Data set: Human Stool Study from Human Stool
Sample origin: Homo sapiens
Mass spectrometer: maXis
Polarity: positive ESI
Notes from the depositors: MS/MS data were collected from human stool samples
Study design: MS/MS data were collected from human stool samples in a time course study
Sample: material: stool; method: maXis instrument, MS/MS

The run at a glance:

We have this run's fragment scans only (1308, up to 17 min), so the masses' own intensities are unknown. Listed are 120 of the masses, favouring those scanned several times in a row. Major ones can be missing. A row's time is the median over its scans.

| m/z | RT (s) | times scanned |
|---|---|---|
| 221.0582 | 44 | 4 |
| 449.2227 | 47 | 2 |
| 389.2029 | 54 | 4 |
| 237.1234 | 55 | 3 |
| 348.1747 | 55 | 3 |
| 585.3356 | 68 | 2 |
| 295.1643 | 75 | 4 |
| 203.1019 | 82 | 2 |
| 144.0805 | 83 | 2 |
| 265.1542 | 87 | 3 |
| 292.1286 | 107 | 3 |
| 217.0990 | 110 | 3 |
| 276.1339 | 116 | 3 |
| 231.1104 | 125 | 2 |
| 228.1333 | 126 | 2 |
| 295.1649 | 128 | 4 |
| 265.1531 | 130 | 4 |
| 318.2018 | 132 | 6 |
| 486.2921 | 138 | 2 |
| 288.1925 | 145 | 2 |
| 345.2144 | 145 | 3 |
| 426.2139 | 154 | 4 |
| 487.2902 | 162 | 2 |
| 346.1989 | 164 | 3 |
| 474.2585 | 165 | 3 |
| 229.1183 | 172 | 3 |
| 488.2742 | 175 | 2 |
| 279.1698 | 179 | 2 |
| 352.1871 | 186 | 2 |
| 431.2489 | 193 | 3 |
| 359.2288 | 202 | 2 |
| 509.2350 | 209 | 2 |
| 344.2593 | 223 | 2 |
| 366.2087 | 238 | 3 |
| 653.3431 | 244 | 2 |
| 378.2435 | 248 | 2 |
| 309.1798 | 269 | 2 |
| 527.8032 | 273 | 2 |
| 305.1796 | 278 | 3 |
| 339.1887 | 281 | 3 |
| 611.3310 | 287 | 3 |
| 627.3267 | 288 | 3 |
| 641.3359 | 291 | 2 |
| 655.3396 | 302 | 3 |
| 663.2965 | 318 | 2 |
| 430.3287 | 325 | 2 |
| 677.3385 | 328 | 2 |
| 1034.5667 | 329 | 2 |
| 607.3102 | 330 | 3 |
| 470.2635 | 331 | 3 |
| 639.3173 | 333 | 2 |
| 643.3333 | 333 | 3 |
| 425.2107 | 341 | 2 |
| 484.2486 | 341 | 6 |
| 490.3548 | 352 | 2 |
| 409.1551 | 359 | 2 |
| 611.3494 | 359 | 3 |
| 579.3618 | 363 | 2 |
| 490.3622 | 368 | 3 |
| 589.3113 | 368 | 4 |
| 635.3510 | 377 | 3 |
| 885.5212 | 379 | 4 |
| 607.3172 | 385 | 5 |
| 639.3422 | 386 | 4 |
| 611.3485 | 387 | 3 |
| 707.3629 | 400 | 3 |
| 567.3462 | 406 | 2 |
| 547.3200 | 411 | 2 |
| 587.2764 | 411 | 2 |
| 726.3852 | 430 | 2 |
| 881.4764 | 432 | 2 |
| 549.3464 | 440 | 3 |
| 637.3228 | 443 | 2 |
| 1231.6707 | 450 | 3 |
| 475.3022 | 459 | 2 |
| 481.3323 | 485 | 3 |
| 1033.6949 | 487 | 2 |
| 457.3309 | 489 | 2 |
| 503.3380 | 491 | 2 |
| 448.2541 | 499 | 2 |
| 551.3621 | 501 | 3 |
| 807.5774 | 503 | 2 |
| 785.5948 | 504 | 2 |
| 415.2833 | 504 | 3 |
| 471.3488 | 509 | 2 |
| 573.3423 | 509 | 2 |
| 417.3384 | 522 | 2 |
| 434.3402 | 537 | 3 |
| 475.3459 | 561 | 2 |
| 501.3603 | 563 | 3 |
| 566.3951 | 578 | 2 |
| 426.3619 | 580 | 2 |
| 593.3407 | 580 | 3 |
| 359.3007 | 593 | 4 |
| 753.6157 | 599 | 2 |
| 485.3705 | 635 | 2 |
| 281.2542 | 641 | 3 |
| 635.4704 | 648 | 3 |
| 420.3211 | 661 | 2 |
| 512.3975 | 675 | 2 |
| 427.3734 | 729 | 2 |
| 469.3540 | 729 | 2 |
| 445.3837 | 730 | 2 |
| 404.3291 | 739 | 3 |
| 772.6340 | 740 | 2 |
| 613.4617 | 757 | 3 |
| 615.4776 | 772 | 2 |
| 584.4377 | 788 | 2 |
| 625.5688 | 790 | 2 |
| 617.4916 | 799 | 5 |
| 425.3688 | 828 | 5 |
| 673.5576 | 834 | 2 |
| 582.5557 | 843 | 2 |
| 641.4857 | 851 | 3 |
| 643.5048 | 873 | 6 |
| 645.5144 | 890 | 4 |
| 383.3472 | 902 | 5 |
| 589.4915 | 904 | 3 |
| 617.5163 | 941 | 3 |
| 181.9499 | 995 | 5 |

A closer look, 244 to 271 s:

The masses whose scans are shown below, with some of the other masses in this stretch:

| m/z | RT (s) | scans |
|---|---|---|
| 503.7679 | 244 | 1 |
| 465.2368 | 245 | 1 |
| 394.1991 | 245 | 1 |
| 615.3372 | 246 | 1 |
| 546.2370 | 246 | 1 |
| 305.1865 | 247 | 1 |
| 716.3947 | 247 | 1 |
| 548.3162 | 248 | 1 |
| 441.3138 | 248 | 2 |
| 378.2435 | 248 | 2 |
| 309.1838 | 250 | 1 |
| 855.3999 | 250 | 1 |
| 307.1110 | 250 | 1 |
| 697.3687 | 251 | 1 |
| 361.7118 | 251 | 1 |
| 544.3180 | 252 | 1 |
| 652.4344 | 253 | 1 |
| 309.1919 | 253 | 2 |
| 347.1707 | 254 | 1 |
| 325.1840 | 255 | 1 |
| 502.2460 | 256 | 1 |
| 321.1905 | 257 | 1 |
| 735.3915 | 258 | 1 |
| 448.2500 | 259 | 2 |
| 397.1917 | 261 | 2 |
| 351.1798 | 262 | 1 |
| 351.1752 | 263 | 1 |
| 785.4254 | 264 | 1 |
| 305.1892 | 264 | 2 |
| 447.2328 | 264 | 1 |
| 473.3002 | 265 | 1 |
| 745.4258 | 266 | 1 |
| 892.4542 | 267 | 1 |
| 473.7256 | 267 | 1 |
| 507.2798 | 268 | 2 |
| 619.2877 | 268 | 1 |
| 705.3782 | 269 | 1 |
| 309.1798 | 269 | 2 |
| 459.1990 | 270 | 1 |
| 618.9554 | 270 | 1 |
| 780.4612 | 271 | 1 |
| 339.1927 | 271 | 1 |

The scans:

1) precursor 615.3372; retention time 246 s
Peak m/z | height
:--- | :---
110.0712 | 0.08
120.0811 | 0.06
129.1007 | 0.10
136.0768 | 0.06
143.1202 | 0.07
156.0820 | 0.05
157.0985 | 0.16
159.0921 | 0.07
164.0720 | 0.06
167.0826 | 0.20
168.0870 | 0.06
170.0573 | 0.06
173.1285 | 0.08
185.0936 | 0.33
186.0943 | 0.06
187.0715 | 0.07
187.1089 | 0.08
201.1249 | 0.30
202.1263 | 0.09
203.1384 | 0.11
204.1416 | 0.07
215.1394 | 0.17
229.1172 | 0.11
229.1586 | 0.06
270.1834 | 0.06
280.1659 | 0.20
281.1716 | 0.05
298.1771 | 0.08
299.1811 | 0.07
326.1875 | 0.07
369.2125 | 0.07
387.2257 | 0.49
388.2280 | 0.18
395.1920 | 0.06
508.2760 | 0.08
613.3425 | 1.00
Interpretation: C27H47N6O10+; most likely C27H46N6O10 as [M+H]+. No structure assigned. Confidence 0.94. Likely class: Polypeptides.
Peak formulas, by exact mass:
- 110.0712 C5H8N3+
- 136.0768 C8H10NO+
- 156.0820 C11H10N+
- 157.0985 C7H13N2O2+
- 159.0921 C10H11N2+
- 164.0720 C9H10NO2+
- 167.0826 C8H11N2O2+
- 170.0573 C6H8N3O3+
- 173.1285 C8H17N2O2+
- 185.0936 C8H13N2O3+
- 187.1089 C8H15N2O3+
- 201.1249 C9H17N2O3+
- 203.1384 C9H19N2O3+
- 215.1394 C10H19N2O3+
- 229.1586 C16H21O+
- 280.1659 C14H22N3O3+
- 508.2760 C24H38N5O7+

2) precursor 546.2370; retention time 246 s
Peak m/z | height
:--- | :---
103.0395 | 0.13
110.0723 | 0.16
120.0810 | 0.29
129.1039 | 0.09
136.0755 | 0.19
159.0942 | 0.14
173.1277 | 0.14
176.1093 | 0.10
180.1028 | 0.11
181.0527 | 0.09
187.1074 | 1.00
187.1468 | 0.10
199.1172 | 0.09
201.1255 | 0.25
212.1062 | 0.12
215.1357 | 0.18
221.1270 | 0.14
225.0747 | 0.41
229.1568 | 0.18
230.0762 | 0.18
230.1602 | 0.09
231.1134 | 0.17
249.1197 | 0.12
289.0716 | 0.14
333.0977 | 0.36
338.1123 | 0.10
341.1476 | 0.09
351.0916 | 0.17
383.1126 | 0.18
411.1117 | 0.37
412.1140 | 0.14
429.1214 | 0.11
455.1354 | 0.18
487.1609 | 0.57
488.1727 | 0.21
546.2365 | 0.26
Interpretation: Losses from the precursor: C3H9N to 487.1609. Small ions: 129.1039 C6H13N2O+. No confident formula. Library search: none.

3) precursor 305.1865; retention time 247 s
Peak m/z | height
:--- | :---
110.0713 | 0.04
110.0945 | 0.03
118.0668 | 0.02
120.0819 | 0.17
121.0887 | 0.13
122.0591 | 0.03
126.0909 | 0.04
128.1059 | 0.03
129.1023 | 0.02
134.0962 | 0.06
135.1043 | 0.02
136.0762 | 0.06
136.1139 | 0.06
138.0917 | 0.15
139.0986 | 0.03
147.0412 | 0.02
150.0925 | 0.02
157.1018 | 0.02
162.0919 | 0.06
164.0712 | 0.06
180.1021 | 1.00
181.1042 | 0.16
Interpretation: Small ions: 136.1139 C9H14N+. Candidate ion formulas, none certain: C17H25N2O3+ 0.49. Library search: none.

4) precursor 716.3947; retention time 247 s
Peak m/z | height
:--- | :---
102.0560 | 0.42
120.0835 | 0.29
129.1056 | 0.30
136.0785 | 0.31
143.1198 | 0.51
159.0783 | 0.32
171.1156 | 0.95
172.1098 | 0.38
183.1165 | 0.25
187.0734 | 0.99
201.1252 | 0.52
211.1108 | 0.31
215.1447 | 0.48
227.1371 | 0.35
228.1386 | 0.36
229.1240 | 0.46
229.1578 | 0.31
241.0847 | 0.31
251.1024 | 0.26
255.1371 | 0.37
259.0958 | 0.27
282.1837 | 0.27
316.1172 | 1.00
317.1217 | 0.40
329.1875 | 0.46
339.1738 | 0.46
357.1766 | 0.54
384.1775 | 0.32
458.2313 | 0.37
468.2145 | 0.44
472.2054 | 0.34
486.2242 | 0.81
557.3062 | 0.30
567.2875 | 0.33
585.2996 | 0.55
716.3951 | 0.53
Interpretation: Small ions: 143.1198 C7H15N2O+, 102.0560 C4H8NO2+. No confident formula. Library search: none.

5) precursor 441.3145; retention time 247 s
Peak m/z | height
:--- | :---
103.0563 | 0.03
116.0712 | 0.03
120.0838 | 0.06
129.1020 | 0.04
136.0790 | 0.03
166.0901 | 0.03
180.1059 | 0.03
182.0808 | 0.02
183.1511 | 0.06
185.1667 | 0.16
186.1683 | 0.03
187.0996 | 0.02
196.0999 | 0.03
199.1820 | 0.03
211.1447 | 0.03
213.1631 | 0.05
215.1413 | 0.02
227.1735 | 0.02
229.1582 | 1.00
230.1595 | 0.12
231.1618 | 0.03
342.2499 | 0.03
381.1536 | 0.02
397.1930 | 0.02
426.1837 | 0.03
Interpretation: Candidate ion formulas, none certain: C24H45N2O3S+ 0.22. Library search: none.

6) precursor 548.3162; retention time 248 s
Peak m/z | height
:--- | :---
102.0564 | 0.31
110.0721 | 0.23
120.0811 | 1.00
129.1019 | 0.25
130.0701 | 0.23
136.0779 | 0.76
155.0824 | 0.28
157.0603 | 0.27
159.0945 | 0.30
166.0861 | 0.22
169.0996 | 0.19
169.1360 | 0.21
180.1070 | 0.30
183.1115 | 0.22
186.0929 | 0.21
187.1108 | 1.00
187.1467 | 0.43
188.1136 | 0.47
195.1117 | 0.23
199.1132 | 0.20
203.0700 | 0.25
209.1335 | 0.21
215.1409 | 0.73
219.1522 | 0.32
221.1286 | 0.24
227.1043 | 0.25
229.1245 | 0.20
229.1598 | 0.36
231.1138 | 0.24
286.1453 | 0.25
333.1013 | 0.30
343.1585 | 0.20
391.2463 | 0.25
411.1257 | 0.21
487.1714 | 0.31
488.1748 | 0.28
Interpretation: Small ions: 102.0564 C4H8NO2+. No confident formula. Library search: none.

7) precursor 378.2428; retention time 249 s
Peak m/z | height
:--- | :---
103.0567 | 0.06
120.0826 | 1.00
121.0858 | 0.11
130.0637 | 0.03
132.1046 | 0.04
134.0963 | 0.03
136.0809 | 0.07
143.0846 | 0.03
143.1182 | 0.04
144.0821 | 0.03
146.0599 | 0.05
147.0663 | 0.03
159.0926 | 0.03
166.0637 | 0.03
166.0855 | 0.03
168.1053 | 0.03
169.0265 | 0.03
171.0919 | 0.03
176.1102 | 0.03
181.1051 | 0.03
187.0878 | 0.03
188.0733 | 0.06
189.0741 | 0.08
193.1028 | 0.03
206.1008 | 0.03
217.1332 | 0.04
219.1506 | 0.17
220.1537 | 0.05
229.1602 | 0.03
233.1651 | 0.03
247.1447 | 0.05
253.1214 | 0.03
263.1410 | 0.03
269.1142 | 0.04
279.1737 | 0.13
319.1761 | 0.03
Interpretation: C20H32N3O4+; most likely C20H31N3O4 as [M+H]+. No structure assigned. A better scan would help confirm this. Confidence 0.72.
Peak formulas, by exact mass:
- 146.0599 C9H8NO+
- 219.1506 C13H19N2O+
- 247.1447 C14H19N2O2+
Possible structures for C20H31N3O4 [M+H]+ (probability):
- Phe-Val-Ile, CCC(C)C(NC(=O)C(NC(=O)C(N)Cc1ccccc1)C(C)C)C(=O)O (0.17)
- Phe-Val-Leu, CC(C)CC(NC(=O)C(NC(=O)C(N)Cc1ccccc1)C(C)C)C(=O)O (0.07)
- Val-Phe-Ile, CCC(C)C(NC(=O)C(Cc1ccccc1)NC(=O)C(N)C(C)C)C(=O)O (0.06)
- Leu-Phe-Val, CC(C)CC(N)C(=O)NC(Cc1ccccc1)C(=O)NC(C(=O)O)C(C)C (0.05)
- Val-Phe-Leu, CC(C)CC(NC(=O)C(Cc1ccccc1)NC(=O)C(N)C(C)C)C(=O)O (0.04)
- not listed (0.61)

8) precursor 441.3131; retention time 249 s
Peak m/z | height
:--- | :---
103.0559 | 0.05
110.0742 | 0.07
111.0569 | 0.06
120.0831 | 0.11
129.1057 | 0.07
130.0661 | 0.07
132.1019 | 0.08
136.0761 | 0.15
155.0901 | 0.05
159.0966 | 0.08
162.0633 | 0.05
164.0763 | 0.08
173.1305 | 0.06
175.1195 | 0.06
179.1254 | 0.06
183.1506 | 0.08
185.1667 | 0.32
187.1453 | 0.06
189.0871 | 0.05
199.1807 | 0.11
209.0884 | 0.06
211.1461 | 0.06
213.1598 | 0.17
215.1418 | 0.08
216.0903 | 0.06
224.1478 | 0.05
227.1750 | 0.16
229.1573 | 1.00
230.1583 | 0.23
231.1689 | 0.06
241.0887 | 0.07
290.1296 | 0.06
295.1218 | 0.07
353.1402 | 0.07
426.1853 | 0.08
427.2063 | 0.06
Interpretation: Small ions: 111.0569 C5H7N2O+. Candidate ion formulas, none certain: C24H45N2O3S+ 0.12. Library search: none.

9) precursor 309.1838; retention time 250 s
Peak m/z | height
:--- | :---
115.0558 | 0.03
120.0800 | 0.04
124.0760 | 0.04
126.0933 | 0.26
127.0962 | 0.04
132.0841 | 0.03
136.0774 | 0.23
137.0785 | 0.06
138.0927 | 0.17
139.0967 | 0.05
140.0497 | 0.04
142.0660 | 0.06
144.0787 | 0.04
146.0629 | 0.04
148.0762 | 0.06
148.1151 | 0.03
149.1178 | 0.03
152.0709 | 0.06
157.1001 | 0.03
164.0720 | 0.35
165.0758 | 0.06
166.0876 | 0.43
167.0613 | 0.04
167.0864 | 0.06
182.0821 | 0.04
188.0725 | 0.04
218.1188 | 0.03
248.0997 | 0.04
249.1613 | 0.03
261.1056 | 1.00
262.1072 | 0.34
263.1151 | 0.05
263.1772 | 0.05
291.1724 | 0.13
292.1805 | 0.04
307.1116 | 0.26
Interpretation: Losses from the precursor: H2O to 291.1724. Small ions: 126.0933 C7H12NO+. No confident formula. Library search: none.

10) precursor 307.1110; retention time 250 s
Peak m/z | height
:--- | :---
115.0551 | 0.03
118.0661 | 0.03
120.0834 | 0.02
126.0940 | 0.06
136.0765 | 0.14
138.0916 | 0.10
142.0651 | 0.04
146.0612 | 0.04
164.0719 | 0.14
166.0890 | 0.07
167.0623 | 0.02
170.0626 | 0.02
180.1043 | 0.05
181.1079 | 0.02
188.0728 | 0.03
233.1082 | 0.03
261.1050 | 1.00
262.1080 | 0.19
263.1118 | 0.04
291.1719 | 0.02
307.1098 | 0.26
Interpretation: C18H15N2O3+; most likely C18H14N2O3 as [M+H]+. No structure assigned. Confidence 0.85.
Peak formulas, by exact mass:
- 136.0765 C8H10NO+
- 146.0612 C9H8NO+
- 164.0719 C9H10NO2+
- 261.1050 C17H13N2O+ (CH2O2 lost)
- 307.1098 C18H15N2O3+ precursor

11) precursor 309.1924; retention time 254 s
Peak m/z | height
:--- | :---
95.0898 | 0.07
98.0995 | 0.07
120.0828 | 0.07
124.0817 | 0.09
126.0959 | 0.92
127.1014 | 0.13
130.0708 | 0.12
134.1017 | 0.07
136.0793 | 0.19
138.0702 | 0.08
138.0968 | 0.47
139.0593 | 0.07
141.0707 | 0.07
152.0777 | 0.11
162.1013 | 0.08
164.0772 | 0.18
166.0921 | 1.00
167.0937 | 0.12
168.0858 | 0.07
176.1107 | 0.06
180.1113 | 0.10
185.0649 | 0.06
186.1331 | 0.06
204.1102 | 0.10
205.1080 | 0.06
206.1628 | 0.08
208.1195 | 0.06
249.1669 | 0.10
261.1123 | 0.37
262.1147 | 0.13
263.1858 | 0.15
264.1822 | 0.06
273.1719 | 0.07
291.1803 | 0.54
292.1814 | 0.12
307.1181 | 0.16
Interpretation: Losses from the precursor: H2O to 291.1803, CH2O2 to 263.1858. No confident formula. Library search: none.

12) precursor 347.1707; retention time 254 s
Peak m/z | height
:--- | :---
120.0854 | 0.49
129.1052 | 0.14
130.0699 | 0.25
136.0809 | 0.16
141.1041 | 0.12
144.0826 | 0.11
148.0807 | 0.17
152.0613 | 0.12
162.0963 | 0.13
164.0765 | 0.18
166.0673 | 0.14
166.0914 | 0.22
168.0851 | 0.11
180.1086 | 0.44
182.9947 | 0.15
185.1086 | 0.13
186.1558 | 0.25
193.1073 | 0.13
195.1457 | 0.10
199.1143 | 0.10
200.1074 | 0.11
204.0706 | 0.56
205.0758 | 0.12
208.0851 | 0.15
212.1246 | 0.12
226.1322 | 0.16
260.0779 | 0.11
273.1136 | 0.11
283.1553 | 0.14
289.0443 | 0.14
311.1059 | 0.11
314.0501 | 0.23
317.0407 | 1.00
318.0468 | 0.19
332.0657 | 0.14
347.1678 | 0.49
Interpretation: Losses from the precursor: CH2O2 + H2O to 283.1553. Small ions: 141.1041 C7H13N2O+. No confident formula. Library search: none.

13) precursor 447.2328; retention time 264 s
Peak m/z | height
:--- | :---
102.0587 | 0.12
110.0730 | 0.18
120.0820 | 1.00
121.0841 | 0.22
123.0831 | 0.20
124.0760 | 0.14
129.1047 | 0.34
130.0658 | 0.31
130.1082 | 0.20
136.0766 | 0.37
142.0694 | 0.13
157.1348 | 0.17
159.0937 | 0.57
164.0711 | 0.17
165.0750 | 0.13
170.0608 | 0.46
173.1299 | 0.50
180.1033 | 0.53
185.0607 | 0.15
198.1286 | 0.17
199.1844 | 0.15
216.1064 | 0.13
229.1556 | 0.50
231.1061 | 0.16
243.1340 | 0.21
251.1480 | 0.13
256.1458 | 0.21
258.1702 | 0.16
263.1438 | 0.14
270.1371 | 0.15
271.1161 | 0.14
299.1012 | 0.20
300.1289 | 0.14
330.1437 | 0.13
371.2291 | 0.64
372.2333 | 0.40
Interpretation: No confident formula. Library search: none.

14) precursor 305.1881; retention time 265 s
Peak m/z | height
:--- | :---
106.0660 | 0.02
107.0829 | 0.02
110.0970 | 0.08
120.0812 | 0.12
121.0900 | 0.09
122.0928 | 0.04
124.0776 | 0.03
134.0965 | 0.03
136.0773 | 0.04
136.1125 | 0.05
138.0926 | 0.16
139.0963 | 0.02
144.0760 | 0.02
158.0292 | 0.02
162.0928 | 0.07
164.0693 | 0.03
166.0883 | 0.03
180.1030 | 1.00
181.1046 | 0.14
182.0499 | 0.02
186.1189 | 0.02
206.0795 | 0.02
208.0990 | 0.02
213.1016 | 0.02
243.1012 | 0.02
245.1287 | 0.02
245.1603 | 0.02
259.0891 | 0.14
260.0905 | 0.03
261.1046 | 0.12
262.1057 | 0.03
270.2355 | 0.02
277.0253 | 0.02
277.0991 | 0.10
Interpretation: Tentative composition C17H25N2O3+. A better scan would help confirm this. Confidence 0.74.
Peak formulas, by exact mass:
- 110.0970 C7H12N+
- 136.0773 C8H10NO+
- 136.1125 C9H14N+
- 138.0926 C8H12NO+
- 162.0928 C10H12NO+
- 180.1030 C10H14NO2+

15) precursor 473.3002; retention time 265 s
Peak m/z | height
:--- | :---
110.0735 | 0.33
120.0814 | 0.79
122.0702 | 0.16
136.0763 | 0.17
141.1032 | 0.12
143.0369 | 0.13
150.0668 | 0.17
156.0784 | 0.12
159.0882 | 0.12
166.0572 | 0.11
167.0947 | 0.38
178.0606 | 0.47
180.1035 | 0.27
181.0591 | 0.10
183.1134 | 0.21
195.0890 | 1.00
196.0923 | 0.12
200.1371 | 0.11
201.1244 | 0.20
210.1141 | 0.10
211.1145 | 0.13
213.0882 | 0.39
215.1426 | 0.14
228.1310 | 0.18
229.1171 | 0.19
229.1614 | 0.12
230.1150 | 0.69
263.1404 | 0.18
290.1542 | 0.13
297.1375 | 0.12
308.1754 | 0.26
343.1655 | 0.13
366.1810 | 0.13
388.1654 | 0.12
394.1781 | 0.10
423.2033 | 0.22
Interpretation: Candidate ion formulas, none certain: C27H41N2O5+ 0.13. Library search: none.

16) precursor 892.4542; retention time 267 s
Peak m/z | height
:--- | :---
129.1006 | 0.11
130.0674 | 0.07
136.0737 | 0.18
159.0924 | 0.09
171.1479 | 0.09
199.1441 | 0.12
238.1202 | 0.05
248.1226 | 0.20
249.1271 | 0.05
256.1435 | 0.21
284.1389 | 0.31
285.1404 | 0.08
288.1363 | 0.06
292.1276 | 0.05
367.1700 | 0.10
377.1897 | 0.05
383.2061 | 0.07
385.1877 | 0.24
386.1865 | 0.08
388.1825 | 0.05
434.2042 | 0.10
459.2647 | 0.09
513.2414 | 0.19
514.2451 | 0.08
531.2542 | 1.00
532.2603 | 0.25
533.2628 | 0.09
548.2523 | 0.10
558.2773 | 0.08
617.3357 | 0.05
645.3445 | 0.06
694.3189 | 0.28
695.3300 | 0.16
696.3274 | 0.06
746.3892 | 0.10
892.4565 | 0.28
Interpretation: Likely CC(C)C(N)C(=O)NC(C(=O)NC(Cc1ccc(O)cc1)C(=O)N1CCCC1C(=O)NC(Cc1c[nH]c2ccccc12)C(=O)NC(C(=O)NC(CCC(N)=O)C(=O)O)C(C)O)C(C)C or a close isomer (C44H61N9O11, [M+H]+). Confidence 0.75.
Peak formulas, by exact mass:
- 159.0924 C10H11N2+
- 199.1441 C10H19N2O2+
- 892.4565 C44H62N9O11+ precursor

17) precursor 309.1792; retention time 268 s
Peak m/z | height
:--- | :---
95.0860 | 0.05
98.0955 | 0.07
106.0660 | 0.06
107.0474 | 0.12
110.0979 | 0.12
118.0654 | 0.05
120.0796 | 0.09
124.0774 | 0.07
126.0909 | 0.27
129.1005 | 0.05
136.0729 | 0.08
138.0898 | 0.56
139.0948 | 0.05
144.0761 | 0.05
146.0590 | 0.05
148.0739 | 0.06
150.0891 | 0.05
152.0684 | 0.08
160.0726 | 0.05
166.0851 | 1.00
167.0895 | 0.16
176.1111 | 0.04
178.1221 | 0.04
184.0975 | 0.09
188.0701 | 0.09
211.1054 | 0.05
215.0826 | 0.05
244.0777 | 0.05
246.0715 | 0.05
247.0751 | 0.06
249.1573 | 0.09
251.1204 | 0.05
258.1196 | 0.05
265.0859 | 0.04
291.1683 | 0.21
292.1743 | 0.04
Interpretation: Tentative composition C16H25N2O4+. A better scan would help confirm this. Confidence 0.81.
Peak formulas, by exact mass:
- 95.0860 C7H11+
- 98.0955 C6H12N+
- 106.0660 C7H8N+
- 107.0474 C7H7O+
- 110.0979 C7H12N+
- 118.0654 C8H8N+
- 124.0774 C7H10NO+
- 126.0909 C7H12NO+
- 129.1005 C6H13N2O+
- 138.0898 C8H12NO+
- 146.0590 C9H8NO+
- 166.0851 C9H12NO2+
- 178.1221 C11H16NO+
- 184.0975 C9H14NO3+
- 211.1054 C10H15N2O3+ (C6H10O lost)
- 249.1573 C14H21N2O2+ (C2H4O2 lost)
- 291.1683 C16H23N2O3+ (H2O lost)

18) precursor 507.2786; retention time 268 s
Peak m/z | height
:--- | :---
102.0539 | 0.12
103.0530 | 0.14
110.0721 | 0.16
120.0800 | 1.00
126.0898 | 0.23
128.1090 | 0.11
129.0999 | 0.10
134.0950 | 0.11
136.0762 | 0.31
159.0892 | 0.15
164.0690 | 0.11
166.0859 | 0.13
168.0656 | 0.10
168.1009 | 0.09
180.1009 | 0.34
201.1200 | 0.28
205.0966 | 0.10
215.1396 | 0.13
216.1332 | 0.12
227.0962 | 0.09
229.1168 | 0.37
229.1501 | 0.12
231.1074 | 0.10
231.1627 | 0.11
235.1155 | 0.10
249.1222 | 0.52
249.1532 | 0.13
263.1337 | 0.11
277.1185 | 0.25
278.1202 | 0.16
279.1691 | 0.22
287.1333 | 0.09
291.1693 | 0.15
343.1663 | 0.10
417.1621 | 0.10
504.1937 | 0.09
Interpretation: C25H39N4O7+; most likely C25H38N4O7 as [M+H]+. No structure assigned. A better scan would help confirm this. Confidence 0.92.
Peak formulas, by exact mass:
- 102.0539 C4H8NO2+
- 103.0530 C8H7+
- 110.0721 C5H8N3+
- 134.0950 C9H12N+
- 136.0762 C8H10NO+
- 166.0859 C9H12NO2+
- 168.0656 C8H10NO3+
- 168.1009 C9H14NO2+
- 180.1009 C10H14NO2+
- 205.0966 C11H13N2O2+
- 215.1396 C10H19N2O3+
- 216.1332 C9H18N3O3+
- 227.0962 C5H15N4O6+
- 231.1074 C8H15N4O4+
- 231.1627 C13H19N4+
- 235.1155 C10H19O6+
- 249.1532 C9H21N4O4+
- 263.1337 C9H19N4O5+
- 277.1185 C14H17N2O4+
- 278.1202 C18H16NO2+
- 287.1333 C11H19N4O5+
Possible structures for C25H38N4O7 [M+H]+ (probability):
- CCC(C)C(NC(=O)C(Cc1ccccc1)NC(=O)C(CCC(=O)O)NC(=O)C(N)C(C)C)C(=O)O (in silico) (0.06)
- CC(C)CC(NC(=O)C(Cc1ccccc1)NC(=O)C(CCC(=O)O)NC(=O)C(N)C(C)C)C(=O)O (in silico) (0.05)
- CC(C)CC(NC(=O)C(NC(=O)C(N)CCC(=O)O)C(C)C)C(=O)NC(Cc1ccccc1)C(=O)O (0.03)
- not listed (0.86)

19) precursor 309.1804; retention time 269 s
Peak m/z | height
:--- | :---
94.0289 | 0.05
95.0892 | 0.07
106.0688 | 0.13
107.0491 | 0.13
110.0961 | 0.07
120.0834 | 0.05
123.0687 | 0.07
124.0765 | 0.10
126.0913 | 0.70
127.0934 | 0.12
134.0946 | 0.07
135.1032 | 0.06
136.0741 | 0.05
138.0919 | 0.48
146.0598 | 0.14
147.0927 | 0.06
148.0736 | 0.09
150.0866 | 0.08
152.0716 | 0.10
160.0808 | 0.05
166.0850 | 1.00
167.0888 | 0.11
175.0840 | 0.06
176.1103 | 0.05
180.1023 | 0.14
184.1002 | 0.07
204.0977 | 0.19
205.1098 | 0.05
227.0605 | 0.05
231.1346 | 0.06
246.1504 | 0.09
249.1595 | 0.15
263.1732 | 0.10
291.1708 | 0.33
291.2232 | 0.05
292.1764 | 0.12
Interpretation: Tentative composition C16H25N2O4+. Confidence 0.80.
Peak formulas, by exact mass:
- 94.0289 C5H4NO+
- 107.0491 C7H7O+
- 110.0961 C7H12N+
- 124.0765 C7H10NO+
- 126.0913 C7H12NO+
- 135.1032 C6H15O3+
- 136.0741 C8H10NO+
- 138.0919 C8H12NO+
- 146.0598 C9H8NO+
- 147.0927 C9H11N2+
- 152.0716 C8H10NO2+
- 166.0850 C9H12NO2+
- 180.1023 C10H14NO2+
- 231.1346 C10H19N2O4+ (C6H6 lost)
- 246.1504 C15H20NO2+ (CH5NO2 lost)
- 249.1595 C14H21N2O2+ (C2H4O2 lost)
- 263.1732 C15H23N2O2+ (CH2O2 lost)
- 291.1708 C16H23N2O3+ (H2O lost)

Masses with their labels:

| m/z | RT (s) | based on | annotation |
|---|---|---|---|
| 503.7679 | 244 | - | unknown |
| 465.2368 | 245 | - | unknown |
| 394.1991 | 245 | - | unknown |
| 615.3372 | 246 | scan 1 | probably C27H46N6O10 [M+H]+ |
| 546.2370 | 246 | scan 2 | unknown |
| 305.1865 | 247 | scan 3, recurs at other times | unknown (perhaps background, or a peak's tail) |
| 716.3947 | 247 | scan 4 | unknown |
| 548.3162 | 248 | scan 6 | unknown |
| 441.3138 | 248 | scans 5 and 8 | unknown |
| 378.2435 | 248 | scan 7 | probably C20H31N3O4 [M+H]+ |
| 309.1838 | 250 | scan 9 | unknown |
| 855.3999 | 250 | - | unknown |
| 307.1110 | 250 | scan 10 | probably C18H14N2O3 [M+H]+ |
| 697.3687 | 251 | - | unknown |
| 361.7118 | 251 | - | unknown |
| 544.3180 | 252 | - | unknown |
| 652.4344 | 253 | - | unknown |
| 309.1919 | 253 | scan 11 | unknown |
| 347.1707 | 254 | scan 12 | unknown |
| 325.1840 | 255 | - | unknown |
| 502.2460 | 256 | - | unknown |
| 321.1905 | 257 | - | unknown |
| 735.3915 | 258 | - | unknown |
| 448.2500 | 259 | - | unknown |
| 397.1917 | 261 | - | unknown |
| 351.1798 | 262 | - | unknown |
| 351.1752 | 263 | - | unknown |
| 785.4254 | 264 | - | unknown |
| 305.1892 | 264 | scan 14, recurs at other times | tentatively C17H25N2O3+ (perhaps background, or a peak's tail) |
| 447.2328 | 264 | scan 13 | unknown |
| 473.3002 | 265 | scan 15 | unknown |
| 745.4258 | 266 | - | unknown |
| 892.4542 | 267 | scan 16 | likely CC(C)C(N)C(=O)NC(C(=O)NC(Cc1ccc(O)cc1)C(=O)N1CCCC1C(=O)NC(Cc1c[nH]c2ccccc12)C(=O)NC(C(=O)NC(CCC(N)=O)C(=O)O)C(C)O)C(C)C or an isomer, C44H61N9O11 [M+H]+ |
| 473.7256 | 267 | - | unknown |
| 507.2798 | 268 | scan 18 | probably C25H38N4O7 [M+H]+ |
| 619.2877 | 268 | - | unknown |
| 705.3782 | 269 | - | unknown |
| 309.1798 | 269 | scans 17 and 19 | tentatively C16H25N2O4+ |
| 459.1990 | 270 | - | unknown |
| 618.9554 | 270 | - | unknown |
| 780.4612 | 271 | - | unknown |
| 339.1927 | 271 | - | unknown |